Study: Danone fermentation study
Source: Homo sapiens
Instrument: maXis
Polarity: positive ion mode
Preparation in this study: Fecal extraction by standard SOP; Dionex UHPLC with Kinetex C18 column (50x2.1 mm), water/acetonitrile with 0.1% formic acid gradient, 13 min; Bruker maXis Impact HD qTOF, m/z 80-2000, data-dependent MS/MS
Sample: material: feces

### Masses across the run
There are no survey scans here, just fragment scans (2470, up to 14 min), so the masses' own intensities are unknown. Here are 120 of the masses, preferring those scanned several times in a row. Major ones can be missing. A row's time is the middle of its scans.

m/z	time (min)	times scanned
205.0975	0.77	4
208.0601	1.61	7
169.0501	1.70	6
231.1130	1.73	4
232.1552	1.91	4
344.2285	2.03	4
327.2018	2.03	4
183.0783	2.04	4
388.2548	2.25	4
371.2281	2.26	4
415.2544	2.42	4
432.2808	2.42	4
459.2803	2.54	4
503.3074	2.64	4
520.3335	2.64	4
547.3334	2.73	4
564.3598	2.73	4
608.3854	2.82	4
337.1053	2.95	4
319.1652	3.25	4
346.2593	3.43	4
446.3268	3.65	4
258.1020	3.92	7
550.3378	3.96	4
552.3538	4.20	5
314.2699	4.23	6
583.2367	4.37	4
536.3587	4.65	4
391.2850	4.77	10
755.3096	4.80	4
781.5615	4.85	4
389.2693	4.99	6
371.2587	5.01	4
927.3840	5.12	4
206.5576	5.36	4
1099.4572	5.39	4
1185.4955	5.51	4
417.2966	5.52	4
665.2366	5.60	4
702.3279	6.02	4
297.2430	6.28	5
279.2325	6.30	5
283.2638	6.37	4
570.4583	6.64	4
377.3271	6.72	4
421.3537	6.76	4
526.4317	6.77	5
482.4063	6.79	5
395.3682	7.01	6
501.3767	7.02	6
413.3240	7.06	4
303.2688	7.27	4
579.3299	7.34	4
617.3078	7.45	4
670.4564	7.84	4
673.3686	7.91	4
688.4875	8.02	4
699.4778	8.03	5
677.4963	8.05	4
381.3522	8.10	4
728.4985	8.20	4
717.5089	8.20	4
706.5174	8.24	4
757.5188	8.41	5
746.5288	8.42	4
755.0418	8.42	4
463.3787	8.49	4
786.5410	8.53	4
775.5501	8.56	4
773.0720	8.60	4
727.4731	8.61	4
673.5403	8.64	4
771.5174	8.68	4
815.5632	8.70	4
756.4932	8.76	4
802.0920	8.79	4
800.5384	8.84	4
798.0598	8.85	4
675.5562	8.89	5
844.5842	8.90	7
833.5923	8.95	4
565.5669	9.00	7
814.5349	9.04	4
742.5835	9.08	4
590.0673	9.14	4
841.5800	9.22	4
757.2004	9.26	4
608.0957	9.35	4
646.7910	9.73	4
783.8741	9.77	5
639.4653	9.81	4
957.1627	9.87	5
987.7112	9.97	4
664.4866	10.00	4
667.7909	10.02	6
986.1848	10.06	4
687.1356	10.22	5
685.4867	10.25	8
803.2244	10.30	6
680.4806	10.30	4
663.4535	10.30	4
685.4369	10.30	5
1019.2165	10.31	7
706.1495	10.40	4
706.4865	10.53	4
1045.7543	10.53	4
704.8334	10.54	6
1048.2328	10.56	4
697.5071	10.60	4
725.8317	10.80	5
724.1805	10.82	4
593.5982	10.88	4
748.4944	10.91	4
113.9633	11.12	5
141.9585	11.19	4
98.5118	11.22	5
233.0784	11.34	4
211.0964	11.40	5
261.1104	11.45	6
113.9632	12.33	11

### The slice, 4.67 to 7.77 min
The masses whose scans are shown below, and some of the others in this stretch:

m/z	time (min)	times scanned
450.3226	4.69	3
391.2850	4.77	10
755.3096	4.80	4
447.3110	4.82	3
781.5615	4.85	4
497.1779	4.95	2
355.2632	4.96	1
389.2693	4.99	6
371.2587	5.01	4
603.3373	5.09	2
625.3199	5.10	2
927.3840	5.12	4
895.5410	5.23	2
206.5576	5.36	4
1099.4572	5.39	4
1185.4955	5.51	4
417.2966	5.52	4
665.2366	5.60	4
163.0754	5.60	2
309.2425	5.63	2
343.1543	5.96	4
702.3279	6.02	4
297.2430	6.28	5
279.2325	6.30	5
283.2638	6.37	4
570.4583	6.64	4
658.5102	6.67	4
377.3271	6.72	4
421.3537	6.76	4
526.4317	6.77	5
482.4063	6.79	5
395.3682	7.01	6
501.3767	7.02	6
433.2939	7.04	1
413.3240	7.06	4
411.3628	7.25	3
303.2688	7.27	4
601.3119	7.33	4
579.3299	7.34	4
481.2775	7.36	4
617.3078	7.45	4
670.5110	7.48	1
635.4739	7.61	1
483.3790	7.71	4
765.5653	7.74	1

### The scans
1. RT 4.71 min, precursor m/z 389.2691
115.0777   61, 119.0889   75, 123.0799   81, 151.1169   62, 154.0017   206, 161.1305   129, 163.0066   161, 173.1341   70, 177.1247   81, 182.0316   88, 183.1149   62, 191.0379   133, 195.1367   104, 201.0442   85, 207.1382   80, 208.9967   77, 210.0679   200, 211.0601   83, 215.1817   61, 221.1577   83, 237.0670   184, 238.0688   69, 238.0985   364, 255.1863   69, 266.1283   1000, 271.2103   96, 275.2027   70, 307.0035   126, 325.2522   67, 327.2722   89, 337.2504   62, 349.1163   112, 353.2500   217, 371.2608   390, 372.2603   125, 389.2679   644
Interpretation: Tentative composition C24H37O4+. A better scan would help confirm this. Much of the strong signal is not assigned to this ion.

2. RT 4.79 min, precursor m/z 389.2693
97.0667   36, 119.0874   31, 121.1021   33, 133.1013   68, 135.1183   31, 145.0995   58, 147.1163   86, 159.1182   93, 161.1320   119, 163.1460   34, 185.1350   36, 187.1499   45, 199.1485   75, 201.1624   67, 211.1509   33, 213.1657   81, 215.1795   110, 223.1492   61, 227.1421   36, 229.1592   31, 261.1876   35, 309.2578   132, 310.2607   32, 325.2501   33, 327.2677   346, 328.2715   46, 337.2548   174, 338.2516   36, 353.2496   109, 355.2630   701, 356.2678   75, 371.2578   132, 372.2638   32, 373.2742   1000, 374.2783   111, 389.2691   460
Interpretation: Tentative composition C24H37O4+.

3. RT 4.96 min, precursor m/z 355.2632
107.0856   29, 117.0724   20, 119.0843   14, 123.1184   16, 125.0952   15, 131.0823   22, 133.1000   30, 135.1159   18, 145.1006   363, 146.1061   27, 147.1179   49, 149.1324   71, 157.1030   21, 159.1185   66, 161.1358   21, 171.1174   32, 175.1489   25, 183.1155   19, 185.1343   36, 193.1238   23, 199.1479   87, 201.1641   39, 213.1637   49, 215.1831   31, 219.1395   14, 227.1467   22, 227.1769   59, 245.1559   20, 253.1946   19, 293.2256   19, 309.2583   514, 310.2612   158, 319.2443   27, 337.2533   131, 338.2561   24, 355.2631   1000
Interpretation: Ion formula C24H35O2+; adduct and structure open. Likely class: Steroids and steroid derivatives. May be an in-source fragment.
Fragment ions:
m/z 107.0856 C8H11+
m/z 145.1006 C11H13+
m/z 149.1324 C11H17+
m/z 171.1174 C13H15+ (loss of C11H20O2)
m/z 175.1489 C13H19+ (loss of C11H16O2)
m/z 199.1479 C15H19+ (loss of C9H16O2)
m/z 201.1641 C15H21+ (loss of C9H14O2)
m/z 213.1637 C16H21+ (loss of C8H14O2)
m/z 309.2583 C23H33+ (loss of CH2O2)
m/z 337.2533 C24H33O+ (loss of H2O)
m/z 355.2631 C24H35O2+ precursor

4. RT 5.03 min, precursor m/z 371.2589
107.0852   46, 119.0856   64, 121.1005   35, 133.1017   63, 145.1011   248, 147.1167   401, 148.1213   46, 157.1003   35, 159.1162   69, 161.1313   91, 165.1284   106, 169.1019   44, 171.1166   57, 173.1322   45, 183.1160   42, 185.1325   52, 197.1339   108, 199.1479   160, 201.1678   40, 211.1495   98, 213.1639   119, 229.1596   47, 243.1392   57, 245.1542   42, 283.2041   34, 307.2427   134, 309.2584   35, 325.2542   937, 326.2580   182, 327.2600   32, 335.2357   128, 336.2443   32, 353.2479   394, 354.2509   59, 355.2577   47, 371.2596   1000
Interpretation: Ion formula C24H35O3+; adduct and structure open. Likely class: Steroids and steroid derivatives.
Fragment ions:
m/z 107.0852 C8H11+
m/z 119.0856 C9H11+
m/z 133.1017 C10H13+
m/z 145.1011 C11H13+
m/z 147.1167 C11H15+
m/z 159.1162 C12H15+
m/z 169.1019 C13H13+
m/z 171.1166 C13H15+
m/z 173.1322 C13H17+ (loss of C11H18O3)
m/z 183.1160 C14H15+ (loss of C10H20O3)
m/z 185.1325 C14H17+ (loss of C10H18O3)
m/z 199.1479 C15H19+ (loss of C9H16O3)
m/z 213.1639 C16H21+ (loss of C8H14O3)
m/z 229.1596 C16H21O+ (loss of C8H14O2)
m/z 245.1542 C16H21O2+ (loss of C8H14O)
m/z 307.2427 C23H31+ (loss of CH2O2 + H2O)
m/z 335.2357 C24H31O+ (loss of 2 H2O)
m/z 353.2479 C24H33O2+ (loss of H2O)
m/z 371.2596 C24H35O3+ precursor

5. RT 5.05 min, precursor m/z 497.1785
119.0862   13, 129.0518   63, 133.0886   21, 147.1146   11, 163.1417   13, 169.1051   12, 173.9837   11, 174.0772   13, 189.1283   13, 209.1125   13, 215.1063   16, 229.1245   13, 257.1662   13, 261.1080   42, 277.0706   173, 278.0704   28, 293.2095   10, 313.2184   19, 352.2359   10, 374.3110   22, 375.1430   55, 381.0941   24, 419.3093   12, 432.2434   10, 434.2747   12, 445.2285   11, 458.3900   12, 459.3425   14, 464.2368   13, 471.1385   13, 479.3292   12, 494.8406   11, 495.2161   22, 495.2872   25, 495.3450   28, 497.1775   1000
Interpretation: Tentative composition C25H30NaO9+.
Fragment ions:
m/z 119.0862 C9H11+
m/z 129.0518 C4H10NaO3+
m/z 215.1063 C14H15O2+
m/z 277.0706 C14H13O6+
m/z 375.1430 C20H23O7+ (loss of C5H7NaO2)
m/z 381.0941 C19H18NaO7+ (loss of C6H12O2)
m/z 497.1775 C25H30NaO9+ precursor

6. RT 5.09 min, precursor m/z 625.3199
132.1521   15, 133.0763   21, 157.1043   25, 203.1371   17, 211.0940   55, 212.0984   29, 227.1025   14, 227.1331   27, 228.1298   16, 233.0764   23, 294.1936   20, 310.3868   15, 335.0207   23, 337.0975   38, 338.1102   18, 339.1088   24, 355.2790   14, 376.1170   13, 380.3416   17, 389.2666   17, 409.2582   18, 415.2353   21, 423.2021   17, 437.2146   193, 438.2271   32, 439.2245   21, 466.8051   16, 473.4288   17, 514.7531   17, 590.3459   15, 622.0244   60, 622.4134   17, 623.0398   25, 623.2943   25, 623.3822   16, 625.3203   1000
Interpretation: Tentative composition C30H50NaO12+. A better scan would help confirm this.

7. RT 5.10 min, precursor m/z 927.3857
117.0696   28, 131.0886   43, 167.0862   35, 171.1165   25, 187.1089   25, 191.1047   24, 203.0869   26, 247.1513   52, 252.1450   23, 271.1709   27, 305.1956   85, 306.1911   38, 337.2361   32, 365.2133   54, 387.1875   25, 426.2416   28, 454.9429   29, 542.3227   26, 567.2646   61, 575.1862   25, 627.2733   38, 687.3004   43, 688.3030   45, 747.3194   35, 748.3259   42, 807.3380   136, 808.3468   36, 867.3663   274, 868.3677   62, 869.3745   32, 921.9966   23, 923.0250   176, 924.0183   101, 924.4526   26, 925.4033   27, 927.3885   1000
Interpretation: Losses from the precursor: C2H4O2 to 867.3663, C6H12O6 to 747.3194. By mass alone: 171.1165 C13H15+, 117.0696 C9H9+.

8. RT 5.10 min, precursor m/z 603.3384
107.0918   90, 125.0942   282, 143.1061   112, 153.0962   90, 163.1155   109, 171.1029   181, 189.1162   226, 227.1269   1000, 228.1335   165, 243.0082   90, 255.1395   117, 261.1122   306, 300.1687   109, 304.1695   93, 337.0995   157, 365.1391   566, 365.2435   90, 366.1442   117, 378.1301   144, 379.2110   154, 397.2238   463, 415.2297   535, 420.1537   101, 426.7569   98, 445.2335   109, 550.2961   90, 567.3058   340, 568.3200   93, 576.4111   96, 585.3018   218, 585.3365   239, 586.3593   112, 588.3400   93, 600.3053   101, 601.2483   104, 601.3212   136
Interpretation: Ion formula C30H51O12+; adduct and structure open. A better scan would help confirm this.

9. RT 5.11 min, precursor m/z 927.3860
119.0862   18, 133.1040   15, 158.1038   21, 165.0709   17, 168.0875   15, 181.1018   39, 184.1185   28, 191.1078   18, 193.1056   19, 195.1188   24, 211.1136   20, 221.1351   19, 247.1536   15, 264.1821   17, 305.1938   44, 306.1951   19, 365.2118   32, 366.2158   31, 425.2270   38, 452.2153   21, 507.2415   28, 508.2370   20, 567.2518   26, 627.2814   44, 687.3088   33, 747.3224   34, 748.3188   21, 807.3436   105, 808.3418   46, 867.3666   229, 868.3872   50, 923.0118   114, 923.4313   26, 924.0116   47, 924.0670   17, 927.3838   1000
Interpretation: Losses from the precursor: C2H4O2 to 867.3666, C6H12O6 to 747.3224.

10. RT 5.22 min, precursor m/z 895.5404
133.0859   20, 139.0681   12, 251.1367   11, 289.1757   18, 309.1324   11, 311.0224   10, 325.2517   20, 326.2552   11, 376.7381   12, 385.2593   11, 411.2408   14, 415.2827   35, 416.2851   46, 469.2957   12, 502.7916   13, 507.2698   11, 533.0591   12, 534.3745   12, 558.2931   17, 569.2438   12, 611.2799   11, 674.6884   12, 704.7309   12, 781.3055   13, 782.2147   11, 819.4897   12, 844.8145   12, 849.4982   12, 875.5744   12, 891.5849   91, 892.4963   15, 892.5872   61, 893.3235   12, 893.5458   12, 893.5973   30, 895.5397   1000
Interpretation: Losses from the precursor: C2H6O to 849.4982. By mass alone: 133.0859 C6H13O3+. Often a marker: 133.0859 (polyethylene glycol unit); isomers are possible.

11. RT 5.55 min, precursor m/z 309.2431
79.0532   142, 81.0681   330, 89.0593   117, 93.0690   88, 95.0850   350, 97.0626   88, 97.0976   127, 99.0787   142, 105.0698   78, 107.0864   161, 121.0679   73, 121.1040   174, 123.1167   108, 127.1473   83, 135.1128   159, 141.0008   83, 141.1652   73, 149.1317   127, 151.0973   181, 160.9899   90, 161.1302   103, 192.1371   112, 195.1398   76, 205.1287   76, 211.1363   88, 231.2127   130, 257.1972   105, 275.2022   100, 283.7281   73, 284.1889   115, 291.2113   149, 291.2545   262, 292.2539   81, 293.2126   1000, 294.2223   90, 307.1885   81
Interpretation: Tentative composition C19H33O3+.

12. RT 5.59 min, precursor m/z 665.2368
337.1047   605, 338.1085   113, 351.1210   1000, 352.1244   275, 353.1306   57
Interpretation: Tentative formulas, best first: C37H38NaO10+ 0.27.

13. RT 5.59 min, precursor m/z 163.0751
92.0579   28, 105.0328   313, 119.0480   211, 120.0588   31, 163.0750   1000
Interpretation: C10H11O2+; most likely C10H10O2 as [M+H]+. No structure assigned.
Chance of each structure for C10H10O2 [M+H]+:
3,4-dimethoxy-7-methylidenebicyclo[4.1.0]hepta-1,3,5-triene, C=C1c2cc(OC)c(OC)cc21 (0.37)
1-(7-methoxycyclohepta-1,3,4,6-tetraen-1-yl)ethanone, COC1=CC=C=CC=C1C(C)=O (0.05)
3-(3-methylphenyl)-3-oxopropanal, Cc1cccc(C(=O)CC=O)c1 (0.05)
Allyl benzoate, C=CCOC(=O)c1ccccc1 (0.03)
none of these (0.50)
Fragment ions:
m/z 105.0328 C7H5O+ (loss of C3H6O)
m/z 163.0750 C10H11O2+ precursor

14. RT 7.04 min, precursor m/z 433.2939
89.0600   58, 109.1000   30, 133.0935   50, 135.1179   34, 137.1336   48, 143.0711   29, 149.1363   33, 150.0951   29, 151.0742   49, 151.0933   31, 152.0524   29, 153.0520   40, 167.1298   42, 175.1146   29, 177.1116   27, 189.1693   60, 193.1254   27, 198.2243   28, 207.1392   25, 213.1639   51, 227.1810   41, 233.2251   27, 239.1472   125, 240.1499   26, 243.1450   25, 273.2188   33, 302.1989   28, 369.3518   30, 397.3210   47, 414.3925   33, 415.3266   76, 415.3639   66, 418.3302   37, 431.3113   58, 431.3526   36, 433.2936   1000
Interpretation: By mass alone: 89.0600 C4H9O2+. Often a marker: 89.0600 (polyethylene glycol unit); isomers are possible.

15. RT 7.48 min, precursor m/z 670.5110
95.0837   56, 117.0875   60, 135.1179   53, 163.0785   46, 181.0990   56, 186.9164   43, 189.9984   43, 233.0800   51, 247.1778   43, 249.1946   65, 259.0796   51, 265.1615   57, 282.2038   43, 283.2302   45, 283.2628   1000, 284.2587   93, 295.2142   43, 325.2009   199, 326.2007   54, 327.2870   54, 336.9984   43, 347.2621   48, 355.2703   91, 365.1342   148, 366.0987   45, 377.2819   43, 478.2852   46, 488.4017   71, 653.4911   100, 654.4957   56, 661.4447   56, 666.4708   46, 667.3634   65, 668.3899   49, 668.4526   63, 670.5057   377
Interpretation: Tentative composition C34H72NO11+.
Fragment ions:
m/z 189.9984 C5H4NO7+
m/z 233.0800 C13H13O4+
m/z 283.2628 C18H35O2+
m/z 284.2587 C17H34NO2+
m/z 325.2009 C18H29O5+
m/z 670.5057 C34H72NO11+ precursor

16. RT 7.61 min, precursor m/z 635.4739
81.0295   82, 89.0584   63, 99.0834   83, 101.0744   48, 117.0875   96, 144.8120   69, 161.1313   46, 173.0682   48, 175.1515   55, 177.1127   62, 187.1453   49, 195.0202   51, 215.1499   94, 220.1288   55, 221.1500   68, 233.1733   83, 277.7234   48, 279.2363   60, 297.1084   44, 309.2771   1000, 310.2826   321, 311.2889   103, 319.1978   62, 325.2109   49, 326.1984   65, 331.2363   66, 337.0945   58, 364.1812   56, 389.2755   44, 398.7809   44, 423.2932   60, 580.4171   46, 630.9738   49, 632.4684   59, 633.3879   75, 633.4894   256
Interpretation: Ion formula C34H67O10+; adduct and structure open. A better scan would help confirm this.

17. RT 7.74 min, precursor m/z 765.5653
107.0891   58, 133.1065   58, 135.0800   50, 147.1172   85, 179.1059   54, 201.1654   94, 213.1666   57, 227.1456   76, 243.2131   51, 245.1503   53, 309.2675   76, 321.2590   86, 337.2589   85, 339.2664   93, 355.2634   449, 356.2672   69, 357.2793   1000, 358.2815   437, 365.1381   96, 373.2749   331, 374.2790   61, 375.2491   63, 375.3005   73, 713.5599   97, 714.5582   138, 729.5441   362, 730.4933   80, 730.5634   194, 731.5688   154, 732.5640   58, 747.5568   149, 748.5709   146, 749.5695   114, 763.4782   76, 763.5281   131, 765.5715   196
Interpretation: Ion formula C48H77O7+; adduct and structure open. Likely class: Steroids and steroid derivatives.
Chance of each structure for C48H76O7 [M+H]+:
CC(CCC(=O)OC1CCC2(C)C(C1)CC(O)C1C2CCC2(C)C(C(C)CCC(=O)O)CCC12)C1CCC2C3C(=O)CC4CC(O)CCC4(C)C3CCC12C (0.21)
none of these (0.79)
Fragment ions:
m/z 135.0800 C9H11O+
m/z 147.1172 C11H15+
m/z 179.1059 C11H15O2+
m/z 337.2589 C17H37O6+
m/z 355.2634 C24H35O2+
m/z 357.2793 C24H37O2+
m/z 365.1381 C22H21O5+
m/z 373.2749 C24H37O3+
m/z 729.5441 C48H73O5+ (loss of 2 H2O)
m/z 747.5568 C48H75O6+ (loss of H2O)
m/z 765.5715 C48H77O7+ precursor

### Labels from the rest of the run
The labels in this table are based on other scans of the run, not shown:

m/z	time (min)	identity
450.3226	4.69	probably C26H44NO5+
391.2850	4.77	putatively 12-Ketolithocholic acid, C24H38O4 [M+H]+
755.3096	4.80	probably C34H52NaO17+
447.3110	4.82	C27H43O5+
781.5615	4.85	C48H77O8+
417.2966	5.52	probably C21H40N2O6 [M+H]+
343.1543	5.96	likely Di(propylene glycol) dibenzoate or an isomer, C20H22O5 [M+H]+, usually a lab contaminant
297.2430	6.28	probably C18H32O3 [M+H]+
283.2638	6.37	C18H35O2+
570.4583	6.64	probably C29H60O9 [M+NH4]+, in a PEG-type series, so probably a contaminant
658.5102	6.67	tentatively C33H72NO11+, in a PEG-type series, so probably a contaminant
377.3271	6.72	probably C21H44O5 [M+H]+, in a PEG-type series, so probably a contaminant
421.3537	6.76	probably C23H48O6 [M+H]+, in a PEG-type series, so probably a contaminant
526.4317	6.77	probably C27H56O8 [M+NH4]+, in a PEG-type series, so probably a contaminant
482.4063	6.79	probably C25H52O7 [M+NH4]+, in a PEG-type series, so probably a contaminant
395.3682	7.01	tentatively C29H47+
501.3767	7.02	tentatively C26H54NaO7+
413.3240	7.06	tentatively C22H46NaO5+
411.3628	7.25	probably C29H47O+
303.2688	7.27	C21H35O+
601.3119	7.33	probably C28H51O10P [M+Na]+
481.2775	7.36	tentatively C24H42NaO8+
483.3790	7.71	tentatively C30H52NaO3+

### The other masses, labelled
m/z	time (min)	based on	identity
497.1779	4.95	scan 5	tentatively C25H30NaO9+
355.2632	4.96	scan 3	C24H35O2+
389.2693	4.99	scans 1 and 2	tentatively C24H37O4+ (the spectrum may be mixed)
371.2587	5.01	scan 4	C24H35O3+
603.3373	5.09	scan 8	probably C30H51O12+
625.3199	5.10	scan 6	tentatively C30H50NaO12+
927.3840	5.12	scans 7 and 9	unlabelled
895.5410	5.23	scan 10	unlabelled
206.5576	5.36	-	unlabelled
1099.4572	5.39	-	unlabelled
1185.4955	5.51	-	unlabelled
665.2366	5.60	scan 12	unlabelled
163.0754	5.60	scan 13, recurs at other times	probably C10H10O2 [M+H]+ (perhaps background, or a peak's tail)
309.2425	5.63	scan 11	tentatively C19H33O3+
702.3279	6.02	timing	probably [2M+NH4]+ of the molecule that gives 343.1543 (likely Di(propylene glycol) dibenzoate or an isomer), usually a lab contaminant
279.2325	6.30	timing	probably [M+H-H2O]+ of the molecule that gives 297.2430 (C18H32O3)
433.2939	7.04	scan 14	unlabelled
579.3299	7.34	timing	probably [M+H]+ of the molecule that gives 601.3119 (C28H51O10P)
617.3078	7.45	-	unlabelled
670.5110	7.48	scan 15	tentatively C34H72NO11+
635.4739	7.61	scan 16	probably C34H67O10+
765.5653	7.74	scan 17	C48H77O7+

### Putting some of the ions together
- At 5.96 min, 2 masses probably come from one molecule, likely Di(propylene glycol) dibenzoate or an isomer (C20H22O5), usually a lab contaminant: 343.1543 [M+H]+ and 702.3279 [2M+NH4]+.
- At 6.28 min, 2 masses probably come from one molecule, C18H32O3: 297.2430 [M+H]+ and 279.2325 [M+H-H2O]+.
- At 7.33 min, 2 masses probably come from one molecule, C28H51O10P: 601.3119 [M+Na]+ and 579.3299 [M+H]+.